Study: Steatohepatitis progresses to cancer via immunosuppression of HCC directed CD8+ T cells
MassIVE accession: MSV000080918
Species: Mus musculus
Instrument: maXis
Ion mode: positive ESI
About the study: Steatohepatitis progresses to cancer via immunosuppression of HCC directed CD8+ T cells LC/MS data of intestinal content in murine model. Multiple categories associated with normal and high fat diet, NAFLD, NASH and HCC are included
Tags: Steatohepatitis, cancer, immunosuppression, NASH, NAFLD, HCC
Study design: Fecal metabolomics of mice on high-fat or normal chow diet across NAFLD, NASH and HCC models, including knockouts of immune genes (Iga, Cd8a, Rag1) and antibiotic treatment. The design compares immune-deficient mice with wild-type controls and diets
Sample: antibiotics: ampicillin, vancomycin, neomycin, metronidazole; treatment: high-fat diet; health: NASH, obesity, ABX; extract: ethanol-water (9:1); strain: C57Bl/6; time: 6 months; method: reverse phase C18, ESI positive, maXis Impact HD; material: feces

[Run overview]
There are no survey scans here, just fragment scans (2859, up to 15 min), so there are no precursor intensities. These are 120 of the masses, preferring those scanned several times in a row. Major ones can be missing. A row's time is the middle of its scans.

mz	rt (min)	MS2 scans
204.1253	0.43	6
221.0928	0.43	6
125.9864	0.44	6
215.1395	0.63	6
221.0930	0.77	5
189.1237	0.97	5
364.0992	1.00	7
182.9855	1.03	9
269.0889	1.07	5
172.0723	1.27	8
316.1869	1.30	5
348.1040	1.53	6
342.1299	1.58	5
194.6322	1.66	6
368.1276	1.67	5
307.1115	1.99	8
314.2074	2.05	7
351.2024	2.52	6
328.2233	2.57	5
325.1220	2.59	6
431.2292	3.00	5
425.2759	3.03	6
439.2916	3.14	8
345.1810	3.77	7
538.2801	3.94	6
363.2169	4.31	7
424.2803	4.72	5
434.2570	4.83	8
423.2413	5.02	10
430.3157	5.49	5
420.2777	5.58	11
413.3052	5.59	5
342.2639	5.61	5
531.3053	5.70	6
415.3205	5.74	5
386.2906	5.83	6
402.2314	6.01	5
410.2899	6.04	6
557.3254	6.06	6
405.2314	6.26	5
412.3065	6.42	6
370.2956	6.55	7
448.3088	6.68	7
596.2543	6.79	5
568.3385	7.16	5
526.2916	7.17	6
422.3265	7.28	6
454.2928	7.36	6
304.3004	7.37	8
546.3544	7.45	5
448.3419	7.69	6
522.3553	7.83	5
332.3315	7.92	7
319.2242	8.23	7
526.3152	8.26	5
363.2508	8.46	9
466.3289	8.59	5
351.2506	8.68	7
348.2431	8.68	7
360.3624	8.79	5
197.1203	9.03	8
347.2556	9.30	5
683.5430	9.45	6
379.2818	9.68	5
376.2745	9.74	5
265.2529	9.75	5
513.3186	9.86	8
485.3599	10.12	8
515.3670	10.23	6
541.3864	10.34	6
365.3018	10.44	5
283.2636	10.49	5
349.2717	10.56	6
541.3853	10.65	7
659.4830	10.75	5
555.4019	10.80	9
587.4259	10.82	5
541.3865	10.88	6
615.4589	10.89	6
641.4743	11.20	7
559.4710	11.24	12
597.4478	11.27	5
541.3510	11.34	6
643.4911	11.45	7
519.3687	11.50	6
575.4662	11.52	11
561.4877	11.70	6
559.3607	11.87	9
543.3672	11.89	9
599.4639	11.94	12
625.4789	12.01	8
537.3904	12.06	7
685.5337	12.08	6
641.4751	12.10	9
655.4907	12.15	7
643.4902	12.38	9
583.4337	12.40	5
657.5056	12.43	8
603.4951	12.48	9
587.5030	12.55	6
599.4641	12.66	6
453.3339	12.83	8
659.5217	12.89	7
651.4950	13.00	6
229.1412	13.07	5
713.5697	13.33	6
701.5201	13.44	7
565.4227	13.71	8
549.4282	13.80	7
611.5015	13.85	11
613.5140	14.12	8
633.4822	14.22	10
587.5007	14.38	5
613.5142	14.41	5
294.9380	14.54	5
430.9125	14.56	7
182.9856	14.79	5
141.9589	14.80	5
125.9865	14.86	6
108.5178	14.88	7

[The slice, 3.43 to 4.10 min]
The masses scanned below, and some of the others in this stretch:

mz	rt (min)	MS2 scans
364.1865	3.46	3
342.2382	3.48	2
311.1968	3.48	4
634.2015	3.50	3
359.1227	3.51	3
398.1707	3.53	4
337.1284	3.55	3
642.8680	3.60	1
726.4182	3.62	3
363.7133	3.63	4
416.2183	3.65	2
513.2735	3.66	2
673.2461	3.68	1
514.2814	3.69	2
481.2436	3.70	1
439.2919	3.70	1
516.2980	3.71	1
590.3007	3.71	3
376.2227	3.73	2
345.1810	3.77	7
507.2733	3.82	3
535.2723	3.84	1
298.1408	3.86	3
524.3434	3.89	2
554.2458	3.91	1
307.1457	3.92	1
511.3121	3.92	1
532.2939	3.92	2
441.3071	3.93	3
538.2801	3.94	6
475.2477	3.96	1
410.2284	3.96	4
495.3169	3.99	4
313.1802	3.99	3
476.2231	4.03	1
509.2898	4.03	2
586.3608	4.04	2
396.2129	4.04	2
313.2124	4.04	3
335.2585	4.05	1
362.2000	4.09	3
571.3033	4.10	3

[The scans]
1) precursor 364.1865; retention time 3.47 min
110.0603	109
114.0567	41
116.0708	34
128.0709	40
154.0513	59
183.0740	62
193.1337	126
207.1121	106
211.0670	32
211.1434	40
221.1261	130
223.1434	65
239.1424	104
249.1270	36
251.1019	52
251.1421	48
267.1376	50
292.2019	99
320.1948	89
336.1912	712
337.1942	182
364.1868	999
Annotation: Ion formula C18H26N3O5+; adduct and structure open.
Annotated peaks:
  m/z 110.0603 C6H8NO+
  m/z 116.0708 C5H10NO2+
  m/z 128.0709 C6H10NO2+
  m/z 193.1337 C11H17N2O+ (loss of C7H9NO4)
  m/z 207.1121 C11H15N2O2+ (loss of C7H11NO3)
  m/z 211.1434 C11H19N2O2+ (loss of C7H7NO3)
  m/z 223.1434 C12H19N2O2+ (loss of C6H7NO3)
  m/z 239.1424 C17H19O+ (loss of CH7N3O4)
  m/z 251.1019 C12H15N2O4+ (loss of C6H11NO)
  m/z 292.2019 C16H26N3O2+ (loss of C2O3)
  m/z 336.1912 C17H26N3O4+ (loss of CO)
  m/z 364.1868 C18H26N3O5+ (precursor)

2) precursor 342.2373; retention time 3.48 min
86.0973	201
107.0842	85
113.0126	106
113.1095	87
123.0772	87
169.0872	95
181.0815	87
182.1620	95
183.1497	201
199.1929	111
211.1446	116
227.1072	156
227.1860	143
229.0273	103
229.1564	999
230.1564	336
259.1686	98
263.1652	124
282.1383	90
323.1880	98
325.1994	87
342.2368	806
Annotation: Ion formula probably C17H32N3O4+. This scan alone may not settle the call.

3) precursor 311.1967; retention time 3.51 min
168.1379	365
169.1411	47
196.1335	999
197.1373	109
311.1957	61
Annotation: C16H27N2O4+; most likely C16H26N2O4 as [M+H]+. No structure assigned. Likely class: Carboxylic acids and derivatives.
Annotated peaks:
  m/z 168.1379 C10H18NO+ (loss of C6H9NO3)
  m/z 196.1335 C11H18NO2+ (loss of C5H9NO2)
  m/z 311.1957 C16H27N2O4+ (precursor)
Possible structures for C16H26N2O4 [M+H]+ (probability):
  CC(C)(C)CC(=O)N1CCCC1C(=O)N1CCC(C(=O)O)C1, p=0.13
  CCCCCC(=O)N1CCCC1C(=O)N1CCCC1C(=O)O (in silico), p=0.06
  not listed, p=0.81

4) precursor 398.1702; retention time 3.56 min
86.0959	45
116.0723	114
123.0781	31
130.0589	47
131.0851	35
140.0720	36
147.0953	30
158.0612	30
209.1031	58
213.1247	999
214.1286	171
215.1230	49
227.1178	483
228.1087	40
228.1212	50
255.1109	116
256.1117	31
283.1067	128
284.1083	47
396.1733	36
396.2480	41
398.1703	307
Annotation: Ion formula C21H24N3O5+; adduct and structure open. This scan alone may not settle the call.

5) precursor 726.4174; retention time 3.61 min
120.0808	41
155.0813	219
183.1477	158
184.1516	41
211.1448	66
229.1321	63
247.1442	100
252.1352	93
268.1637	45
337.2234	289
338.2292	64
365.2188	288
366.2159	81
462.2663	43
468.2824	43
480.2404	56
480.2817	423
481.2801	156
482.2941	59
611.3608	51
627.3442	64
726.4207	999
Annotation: Low-mass fragments fit 155.0813 C7H11N2O2+, 120.0808 C8H10N+. No formula scored well. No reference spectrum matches.

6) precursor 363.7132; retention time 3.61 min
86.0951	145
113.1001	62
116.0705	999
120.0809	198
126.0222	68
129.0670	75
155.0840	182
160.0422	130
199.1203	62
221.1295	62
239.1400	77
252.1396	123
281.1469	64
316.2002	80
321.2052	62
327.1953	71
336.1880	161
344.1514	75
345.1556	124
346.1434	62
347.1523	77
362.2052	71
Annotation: Low-mass fragments fit 120.0809 C8H10N+, 116.0705 C5H10NO2+. Possible markers: 120.0809 (phenylalanine immonium). No formula scored well. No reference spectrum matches.

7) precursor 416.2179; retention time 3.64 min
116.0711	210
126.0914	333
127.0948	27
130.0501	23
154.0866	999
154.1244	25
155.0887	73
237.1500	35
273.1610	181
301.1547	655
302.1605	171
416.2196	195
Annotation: C22H30N3O5+; most likely C22H29N3O5 as [M+H]+. No structure assigned.
Annotated peaks:
  m/z 116.0711 C5H10NO2+
  m/z 126.0914 C7H12NO+
  m/z 154.0866 C8H12NO2+
  m/z 301.1547 C17H21N2O3+ (loss of C5H9NO2)
  m/z 416.2196 C22H30N3O5+ (precursor)

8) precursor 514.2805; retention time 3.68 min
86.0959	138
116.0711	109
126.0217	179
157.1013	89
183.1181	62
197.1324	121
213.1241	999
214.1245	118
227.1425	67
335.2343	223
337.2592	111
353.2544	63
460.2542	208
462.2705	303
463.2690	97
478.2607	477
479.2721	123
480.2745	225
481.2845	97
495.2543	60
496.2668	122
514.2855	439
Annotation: Ion formula probably C29H40NO7+.

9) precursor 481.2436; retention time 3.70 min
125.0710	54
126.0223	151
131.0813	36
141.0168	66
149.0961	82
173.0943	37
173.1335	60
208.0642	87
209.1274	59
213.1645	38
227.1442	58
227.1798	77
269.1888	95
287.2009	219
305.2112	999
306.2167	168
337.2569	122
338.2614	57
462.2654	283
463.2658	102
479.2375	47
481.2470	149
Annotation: Mass differences fit C6H8O6 to 305.2112. Low-mass fragments fit 149.0961 C10H13O+, 125.0710 C6H9N2O+. No formula scored well. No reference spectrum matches.

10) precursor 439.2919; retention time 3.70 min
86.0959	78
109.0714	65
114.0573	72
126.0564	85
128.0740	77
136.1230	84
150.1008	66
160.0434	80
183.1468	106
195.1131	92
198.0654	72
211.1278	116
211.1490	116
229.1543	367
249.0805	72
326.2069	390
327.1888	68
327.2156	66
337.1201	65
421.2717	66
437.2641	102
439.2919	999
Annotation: Ion formula probably C22H39N4O5+.
Annotated peaks:
  m/z 86.0959 C5H12N+
  m/z 195.1131 C10H15N2O2+
  m/z 198.0654 C11H8N3O+
  m/z 211.1490 C16H19+
  m/z 229.1543 C11H21N2O3+
  m/z 326.2069 C16H28N3O4+ (loss of C6H11NO)
  m/z 439.2919 C22H39N4O5+ (precursor)
Possible structures for C22H38N4O5 [M+H]+ (probability):
  CC(C)CC(N)C(=O)N1CCCC1C(=O)N1CCCC1C(=O)NC(CC(C)C)C(=O)O, p=0.08
  CCC(C)C(N)C(=O)N1CCCC1C(=O)N1CCCC1C(=O)NC(CC(C)C)C(=O)O (in silico), p=0.03
  CCC(C)C(NC(=O)C1CCCN1C(=O)C1CCCN1C(=O)C(N)CC(C)C)C(=O)O (in silico), p=0.03
  not listed, p=0.86

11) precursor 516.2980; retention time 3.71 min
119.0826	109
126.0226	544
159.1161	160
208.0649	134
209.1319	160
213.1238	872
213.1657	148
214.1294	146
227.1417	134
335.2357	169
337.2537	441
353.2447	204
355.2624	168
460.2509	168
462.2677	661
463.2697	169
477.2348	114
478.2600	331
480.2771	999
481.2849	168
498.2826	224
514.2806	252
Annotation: Likely taurohyocholic acid, CC(CCC(=O)NCCS(=O)(=O)O)C1CCC2C3C(O)C(O)C4CC(O)CCC4(C)C3CCC12C or a close isomer (C26H45NO7S, [M+H]+). Likely class: Steroids and steroid derivatives.
Annotated peaks:
  m/z 126.0226 C2H8NO3S+
  m/z 159.1161 C12H15+
  m/z 209.1319 C16H17+
  m/z 337.2537 C24H33O+
  m/z 355.2624 C24H35O2+
  m/z 462.2677 C26H40NO4S+ (loss of 3 H2O)
  m/z 480.2771 C26H42NO5S+ (loss of 2 H2O)
  m/z 481.2849 C26H43NO5S+•
Possible structures for C26H45NO7S [M+H]+ (probability):
  taurohyocholic acid, CC(CCC(=O)NCCS(=O)(=O)O)C1CCC2C3C(O)C(O)C4CC(O)CCC4(C)C3CCC12C, p=0.24
  CC(CCC(=O)NCCS(=O)(=O)O)C1CCC2C3CC(O)C4CC(O)CCC4(C)C3CC(O)C12C, p=0.05
  CC(CCC(=O)NCCS(=O)(=O)O)C1CCC2C3(O)CCC4CC(O)CCC4(C)C3CC(O)C12C, p=0.03
  not listed, p=0.68

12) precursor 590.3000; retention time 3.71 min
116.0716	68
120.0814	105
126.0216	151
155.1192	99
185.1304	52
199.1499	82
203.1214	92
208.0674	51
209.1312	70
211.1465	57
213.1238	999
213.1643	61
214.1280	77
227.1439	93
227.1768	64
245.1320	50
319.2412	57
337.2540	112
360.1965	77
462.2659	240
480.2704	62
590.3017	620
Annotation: C29H44N5O6S+; most likely C29H43N5O6S as [M+H]+. No structure assigned. Likely class: Polypeptides.
Annotated peaks:
  m/z 116.0716 C5H10NO2+
  m/z 120.0814 C8H10N+
  m/z 126.0216 C2H8NO3S+
  m/z 203.1214 C9H19N2OS+
  m/z 209.1312 C8H21N2O2S+
  m/z 213.1238 C10H17N2O3+
  m/z 213.1643 C16H21+
  m/z 227.1439 C16H19O+
  m/z 337.2540 C24H33O+
  m/z 590.3017 C29H44N5O6S+ (precursor)
Possible structures for C29H43N5O6S [M+H]+ (probability):
  CSCCC(NC(=O)C(N)C(C)C)C(=O)NC(Cc1ccccc1)C(=O)N1CCCC1C(=O)N1CCCC1C(=O)O (in silico), p=0.10
  not listed, p=0.90

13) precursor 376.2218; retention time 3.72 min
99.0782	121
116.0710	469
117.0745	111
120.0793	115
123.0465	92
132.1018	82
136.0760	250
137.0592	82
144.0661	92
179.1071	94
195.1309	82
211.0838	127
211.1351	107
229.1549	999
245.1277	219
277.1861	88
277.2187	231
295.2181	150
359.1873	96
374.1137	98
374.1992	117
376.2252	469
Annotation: C20H30N3O4+; most likely C20H29N3O4 as [M+H]+. No structure assigned. This scan alone may not settle the call.
Annotated peaks:
  m/z 116.0710 C5H10NO2+
  m/z 132.1018 C6H14NO2+
  m/z 136.0760 C8H10NO+
  m/z 137.0592 C8H9O2+
  m/z 144.0661 C6H10NO3+
  m/z 179.1071 C11H15O2+ (loss of C9H15N3O2)
  m/z 211.0838 C10H13NO4+•
  m/z 211.1351 C15H17N+•
  m/z 229.1549 C11H21N2O3+ (loss of C9H9NO)
  m/z 245.1277 C14H17N2O2+ (loss of C6H13NO2)
  m/z 376.2252 C20H30N3O4+ (precursor)
Possible structures for C20H29N3O4 [M+H]+ (probability):
  Phe-Pro-Ile, CCC(C)C(NC(=O)C1CCCN1C(=O)C(N)Cc1ccccc1)C(=O)O, p=0.27
  CC(C)C(NC(=O)C1CCN(C(=O)C(N)Cc2ccccc2)CC1)C(=O)O, p=0.14
  not listed, p=0.59

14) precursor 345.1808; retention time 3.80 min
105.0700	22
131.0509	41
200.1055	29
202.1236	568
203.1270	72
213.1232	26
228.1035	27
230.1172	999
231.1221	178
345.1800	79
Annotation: C19H25N2O4+; most likely C19H24N2O4 as [M+H]+. No structure assigned.
Annotated peaks:
  m/z 202.1236 C13H16NO+ (loss of C6H9NO3)
  m/z 230.1172 C14H16NO2+ (loss of C5H9NO2)
  m/z 345.1800 C19H25N2O4+ (precursor)
Possible structures for C19H24N2O4 [M+H]+ (probability):
  CC(C)C(NC(=O)C=Cc1ccccc1)C(=O)N1CCCC1C(=O)O, p=0.16
  O=C(O)C1CCCN1C(=O)C1CCCN1C(=O)CCc1ccccc1 (in silico), p=0.07
  not listed, p=0.77

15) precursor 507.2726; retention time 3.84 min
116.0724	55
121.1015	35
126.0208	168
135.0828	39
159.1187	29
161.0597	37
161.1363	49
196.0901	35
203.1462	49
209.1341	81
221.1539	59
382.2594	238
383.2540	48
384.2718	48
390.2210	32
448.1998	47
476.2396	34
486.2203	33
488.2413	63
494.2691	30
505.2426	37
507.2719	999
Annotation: Mass differences fit C3H9N to 448.1998. Low-mass fragments fit 121.1015 C9H13+. No formula scored well. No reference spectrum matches.

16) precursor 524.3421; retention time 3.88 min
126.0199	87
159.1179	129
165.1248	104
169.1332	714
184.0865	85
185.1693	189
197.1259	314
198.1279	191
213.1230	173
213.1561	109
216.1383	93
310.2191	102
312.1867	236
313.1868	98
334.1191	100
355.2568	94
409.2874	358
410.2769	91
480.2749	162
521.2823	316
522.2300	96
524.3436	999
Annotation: Ion formula probably C26H46N5O6+. This scan alone may not settle the call.

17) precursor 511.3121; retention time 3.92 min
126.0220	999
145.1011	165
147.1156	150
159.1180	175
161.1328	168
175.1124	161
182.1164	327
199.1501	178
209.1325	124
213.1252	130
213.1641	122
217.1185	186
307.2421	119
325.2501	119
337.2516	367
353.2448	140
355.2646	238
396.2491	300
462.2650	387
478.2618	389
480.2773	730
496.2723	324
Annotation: C25H43N4O7+; most likely C25H42N4O7 as [M+H]+. No structure assigned. This scan alone may not settle the call.
Annotated peaks:
  m/z 145.1011 C11H13+
  m/z 161.1328 C12H17+
  m/z 175.1124 C12H15O+
  m/z 182.1164 C8H14N4O+•
  m/z 209.1325 C16H17+
  m/z 213.1252 C13H15N3+•
  m/z 213.1641 C16H21+
  m/z 217.1185 C9H17N2O4+
  m/z 307.2421 C23H31+
  m/z 353.2448 C19H33N2O4+ (loss of C6H10N2O3)
  m/z 396.2491 C20H34N3O5+ (loss of C5H9NO2)

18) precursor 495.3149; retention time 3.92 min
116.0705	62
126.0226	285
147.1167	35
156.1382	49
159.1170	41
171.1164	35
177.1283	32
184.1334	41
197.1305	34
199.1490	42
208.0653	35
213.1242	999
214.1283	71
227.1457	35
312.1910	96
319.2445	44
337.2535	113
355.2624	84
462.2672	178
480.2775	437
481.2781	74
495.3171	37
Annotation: Ion formula probably C25H43N4O6+.
Annotated peaks:
  m/z 116.0705 C5H10NO2+
  m/z 156.1382 C9H18NO+
  m/z 159.1170 C12H15+
  m/z 184.1334 C10H18NO2+
  m/z 199.1490 C15H19+
  m/z 213.1242 C10H17N2O3+
  m/z 312.1910 C15H26N3O4+ (loss of C10H17NO2)
  m/z 495.3171 C25H43N4O6+ (precursor)

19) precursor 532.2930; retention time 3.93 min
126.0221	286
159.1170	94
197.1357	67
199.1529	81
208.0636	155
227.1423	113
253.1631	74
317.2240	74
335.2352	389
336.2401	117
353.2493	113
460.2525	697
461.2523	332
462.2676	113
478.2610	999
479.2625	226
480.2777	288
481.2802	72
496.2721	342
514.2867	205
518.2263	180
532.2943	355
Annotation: C26H46NO8S+; most likely C26H45NO8S as [M+H]+. No structure assigned. Likely class: Steroids and steroid derivatives.
Annotated peaks:
  m/z 126.0221 C2H8NO3S+
  m/z 159.1170 C12H15+
  m/z 197.1357 C12H21S+
  m/z 208.0636 C7H14NO4S+
  m/z 227.1423 C16H19O+
  m/z 253.1631 C15H25OS+
  m/z 460.2525 C26H38NO4S+
  m/z 478.2610 C26H40NO5S+ (loss of 3 H2O)
  m/z 496.2721 C26H42NO6S+ (loss of 2 H2O)
  m/z 532.2943 C26H46NO8S+ (precursor)

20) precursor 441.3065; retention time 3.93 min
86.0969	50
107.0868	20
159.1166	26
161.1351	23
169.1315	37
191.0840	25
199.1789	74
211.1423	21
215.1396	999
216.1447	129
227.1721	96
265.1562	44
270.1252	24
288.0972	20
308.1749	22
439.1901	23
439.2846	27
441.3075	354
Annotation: C22H41N4O5+; most likely C22H40N4O5 as [M+H]+. No structure assigned. Likely class: Polypeptides. This scan alone may not settle the call.
Annotated peaks:
  m/z 86.0969 C5H12N+
  m/z 215.1396 C10H19N2O3+
  m/z 441.3075 C22H41N4O5+ (precursor)
Possible structures for C22H40N4O5 [M+H]+ (probability):
  CCC(C)C(NC(=O)C(N)CC(C)C)C(=O)N1CCCC1C(=O)NC(C(=O)O)C(C)C (in silico), p=0.04
  CC(C)CC(N)C(=O)NC(CC(C)C)C(=O)N1CCCC1C(=O)NC(C(=O)O)C(C)C (in silico), p=0.04
  CCC(C)C(N)C(=O)NC(C(=O)N1CCCC1C(=O)NC(C(=O)O)C(C)C)C(C)CC (in silico), p=0.03
  not listed, p=0.89

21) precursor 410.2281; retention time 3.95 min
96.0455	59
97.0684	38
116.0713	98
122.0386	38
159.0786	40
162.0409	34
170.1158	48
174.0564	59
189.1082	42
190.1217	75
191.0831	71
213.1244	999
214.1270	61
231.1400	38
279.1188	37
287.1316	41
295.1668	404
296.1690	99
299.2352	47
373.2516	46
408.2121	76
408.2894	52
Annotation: Ion formula probably C20H32N3O6+.
Annotated peaks:
  m/z 116.0713 C5H10NO2+
  m/z 213.1244 C10H17N2O3+ (loss of C10H15NO3)
Possible structures for C20H31N3O6 [M+H]+ (probability):
  CC(C)(C)OC(=O)N1CCCC1C(=O)N1CCCC1C(=O)N1CCCC1C(=O)O, p=0.37
  O=CN(O)CC(CC1CCCC1)C(=O)N1CCCC1C(=O)NC(=O)OC1CCC1, p=0.14
  not listed, p=0.49

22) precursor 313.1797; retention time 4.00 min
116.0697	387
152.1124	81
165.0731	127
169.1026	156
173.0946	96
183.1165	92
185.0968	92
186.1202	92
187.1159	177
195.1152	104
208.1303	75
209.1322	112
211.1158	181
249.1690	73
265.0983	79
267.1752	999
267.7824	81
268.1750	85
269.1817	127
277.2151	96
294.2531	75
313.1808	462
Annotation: Ion formula C20H25O3+; adduct and structure open.

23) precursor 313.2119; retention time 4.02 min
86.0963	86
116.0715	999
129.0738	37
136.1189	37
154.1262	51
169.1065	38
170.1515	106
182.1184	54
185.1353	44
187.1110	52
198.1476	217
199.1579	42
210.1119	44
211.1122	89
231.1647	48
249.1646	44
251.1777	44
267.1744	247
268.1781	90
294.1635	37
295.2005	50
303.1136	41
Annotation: C16H29N2O4+; most likely C16H28N2O4 as [M+H]+. No structure assigned. Likely class: Carboxylic acids and derivatives. This scan alone may not settle the call.
Annotated peaks:
  m/z 86.0963 C5H12N+
  m/z 116.0715 C5H10NO2+ (loss of C11H19NO2)
  m/z 182.1184 C10H16NO2+ (loss of C6H13NO2)
  m/z 187.1110 C13H15O+
  m/z 210.1119 C11H16NO3+ (loss of C5H13NO)

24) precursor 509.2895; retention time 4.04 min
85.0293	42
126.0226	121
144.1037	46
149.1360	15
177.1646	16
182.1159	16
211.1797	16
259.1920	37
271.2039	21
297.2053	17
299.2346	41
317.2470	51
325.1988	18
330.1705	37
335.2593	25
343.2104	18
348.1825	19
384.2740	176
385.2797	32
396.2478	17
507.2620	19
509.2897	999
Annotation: C23H45N2O8S+; most likely C23H44N2O8S as [M+H]+. No structure assigned. This scan alone may not settle the call.
Annotated peaks:
  m/z 85.0293 C4H5O2+
  m/z 126.0226 C2H8NO3S+
  m/z 177.1646 C13H21+
  m/z 211.1797 C12H23N2O+
  m/z 297.2053 C17H29O4+
  m/z 317.2470 C21H33O2+
  m/z 335.2593 C21H35O3+
  m/z 384.2740 C21H38NO5+ (loss of C2H7NO3S)
  m/z 509.2897 C23H45N2O8S+ (precursor)
Possible structures for C23H44N2O8S [M+H]+ (probability):
  C[N+](C)(C)CC(CC(=O)[O-])OC(=O)CCCCCCCCCCCCC(=O)NCCS(=O)(=O)O (in silico), p=0.17
  not listed, p=0.83

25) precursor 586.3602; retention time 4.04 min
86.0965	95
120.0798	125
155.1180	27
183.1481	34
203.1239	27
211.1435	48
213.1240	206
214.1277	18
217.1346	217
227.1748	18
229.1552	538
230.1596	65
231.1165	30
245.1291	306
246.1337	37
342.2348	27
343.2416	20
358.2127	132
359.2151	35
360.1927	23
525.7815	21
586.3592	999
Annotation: Low-mass fragments fit 155.1180 C8H15N2O+, 86.0965 C5H12N+. Possible markers: 86.0965 (leucine or isoleucine immonium). No formula scored well. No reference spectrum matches.

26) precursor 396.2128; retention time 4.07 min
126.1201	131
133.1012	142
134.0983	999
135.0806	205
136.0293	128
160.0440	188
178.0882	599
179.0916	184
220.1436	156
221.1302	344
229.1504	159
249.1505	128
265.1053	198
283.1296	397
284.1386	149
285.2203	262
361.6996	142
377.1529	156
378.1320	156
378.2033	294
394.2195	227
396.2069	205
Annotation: Mass differences fit H2O to 378.2033. Low-mass fragments fit 135.0806 C9H11O+, 133.1012 C10H13+. No formula scored well. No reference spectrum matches.

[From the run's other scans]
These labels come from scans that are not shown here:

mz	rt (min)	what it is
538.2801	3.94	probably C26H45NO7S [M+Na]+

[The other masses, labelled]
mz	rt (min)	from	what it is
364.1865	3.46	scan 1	C18H26N3O5+
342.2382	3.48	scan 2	tentatively C17H32N3O4+
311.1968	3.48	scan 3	probably C16H26N2O4 [M+H]+
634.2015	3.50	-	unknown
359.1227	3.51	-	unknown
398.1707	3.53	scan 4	probably C21H24N3O5+
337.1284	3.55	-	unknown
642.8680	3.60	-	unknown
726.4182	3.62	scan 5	unknown
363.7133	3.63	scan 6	unknown
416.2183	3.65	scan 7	probably C22H29N3O5 [M+H]+
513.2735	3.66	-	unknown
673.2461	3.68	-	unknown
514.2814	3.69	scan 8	tentatively C29H40NO7+
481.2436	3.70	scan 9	unknown
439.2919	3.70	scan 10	tentatively C22H39N4O5+
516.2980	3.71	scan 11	likely taurohyocholic acid or an isomer, C26H45NO7S [M+H]+
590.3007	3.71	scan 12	probably C29H43N5O6S [M+H]+
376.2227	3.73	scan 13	probably C20H29N3O4 [M+H]+
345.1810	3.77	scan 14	probably C19H24N2O4 [M+H]+
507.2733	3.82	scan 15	unknown
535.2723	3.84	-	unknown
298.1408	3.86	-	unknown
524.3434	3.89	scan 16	tentatively C26H46N5O6+
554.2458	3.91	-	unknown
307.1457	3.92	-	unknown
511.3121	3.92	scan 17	probably C25H42N4O7 [M+H]+
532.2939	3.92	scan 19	probably C26H45NO8S [M+H]+
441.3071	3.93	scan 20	probably C22H40N4O5 [M+H]+
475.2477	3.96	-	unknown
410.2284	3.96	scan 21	tentatively C20H32N3O6+
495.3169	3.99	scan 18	tentatively C25H43N4O6+
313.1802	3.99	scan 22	probably C20H25O3+
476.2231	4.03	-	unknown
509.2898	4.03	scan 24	probably C23H44N2O8S [M+H]+
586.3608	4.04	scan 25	unknown
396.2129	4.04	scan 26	unknown
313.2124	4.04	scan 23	probably C16H28N2O4 [M+H]+
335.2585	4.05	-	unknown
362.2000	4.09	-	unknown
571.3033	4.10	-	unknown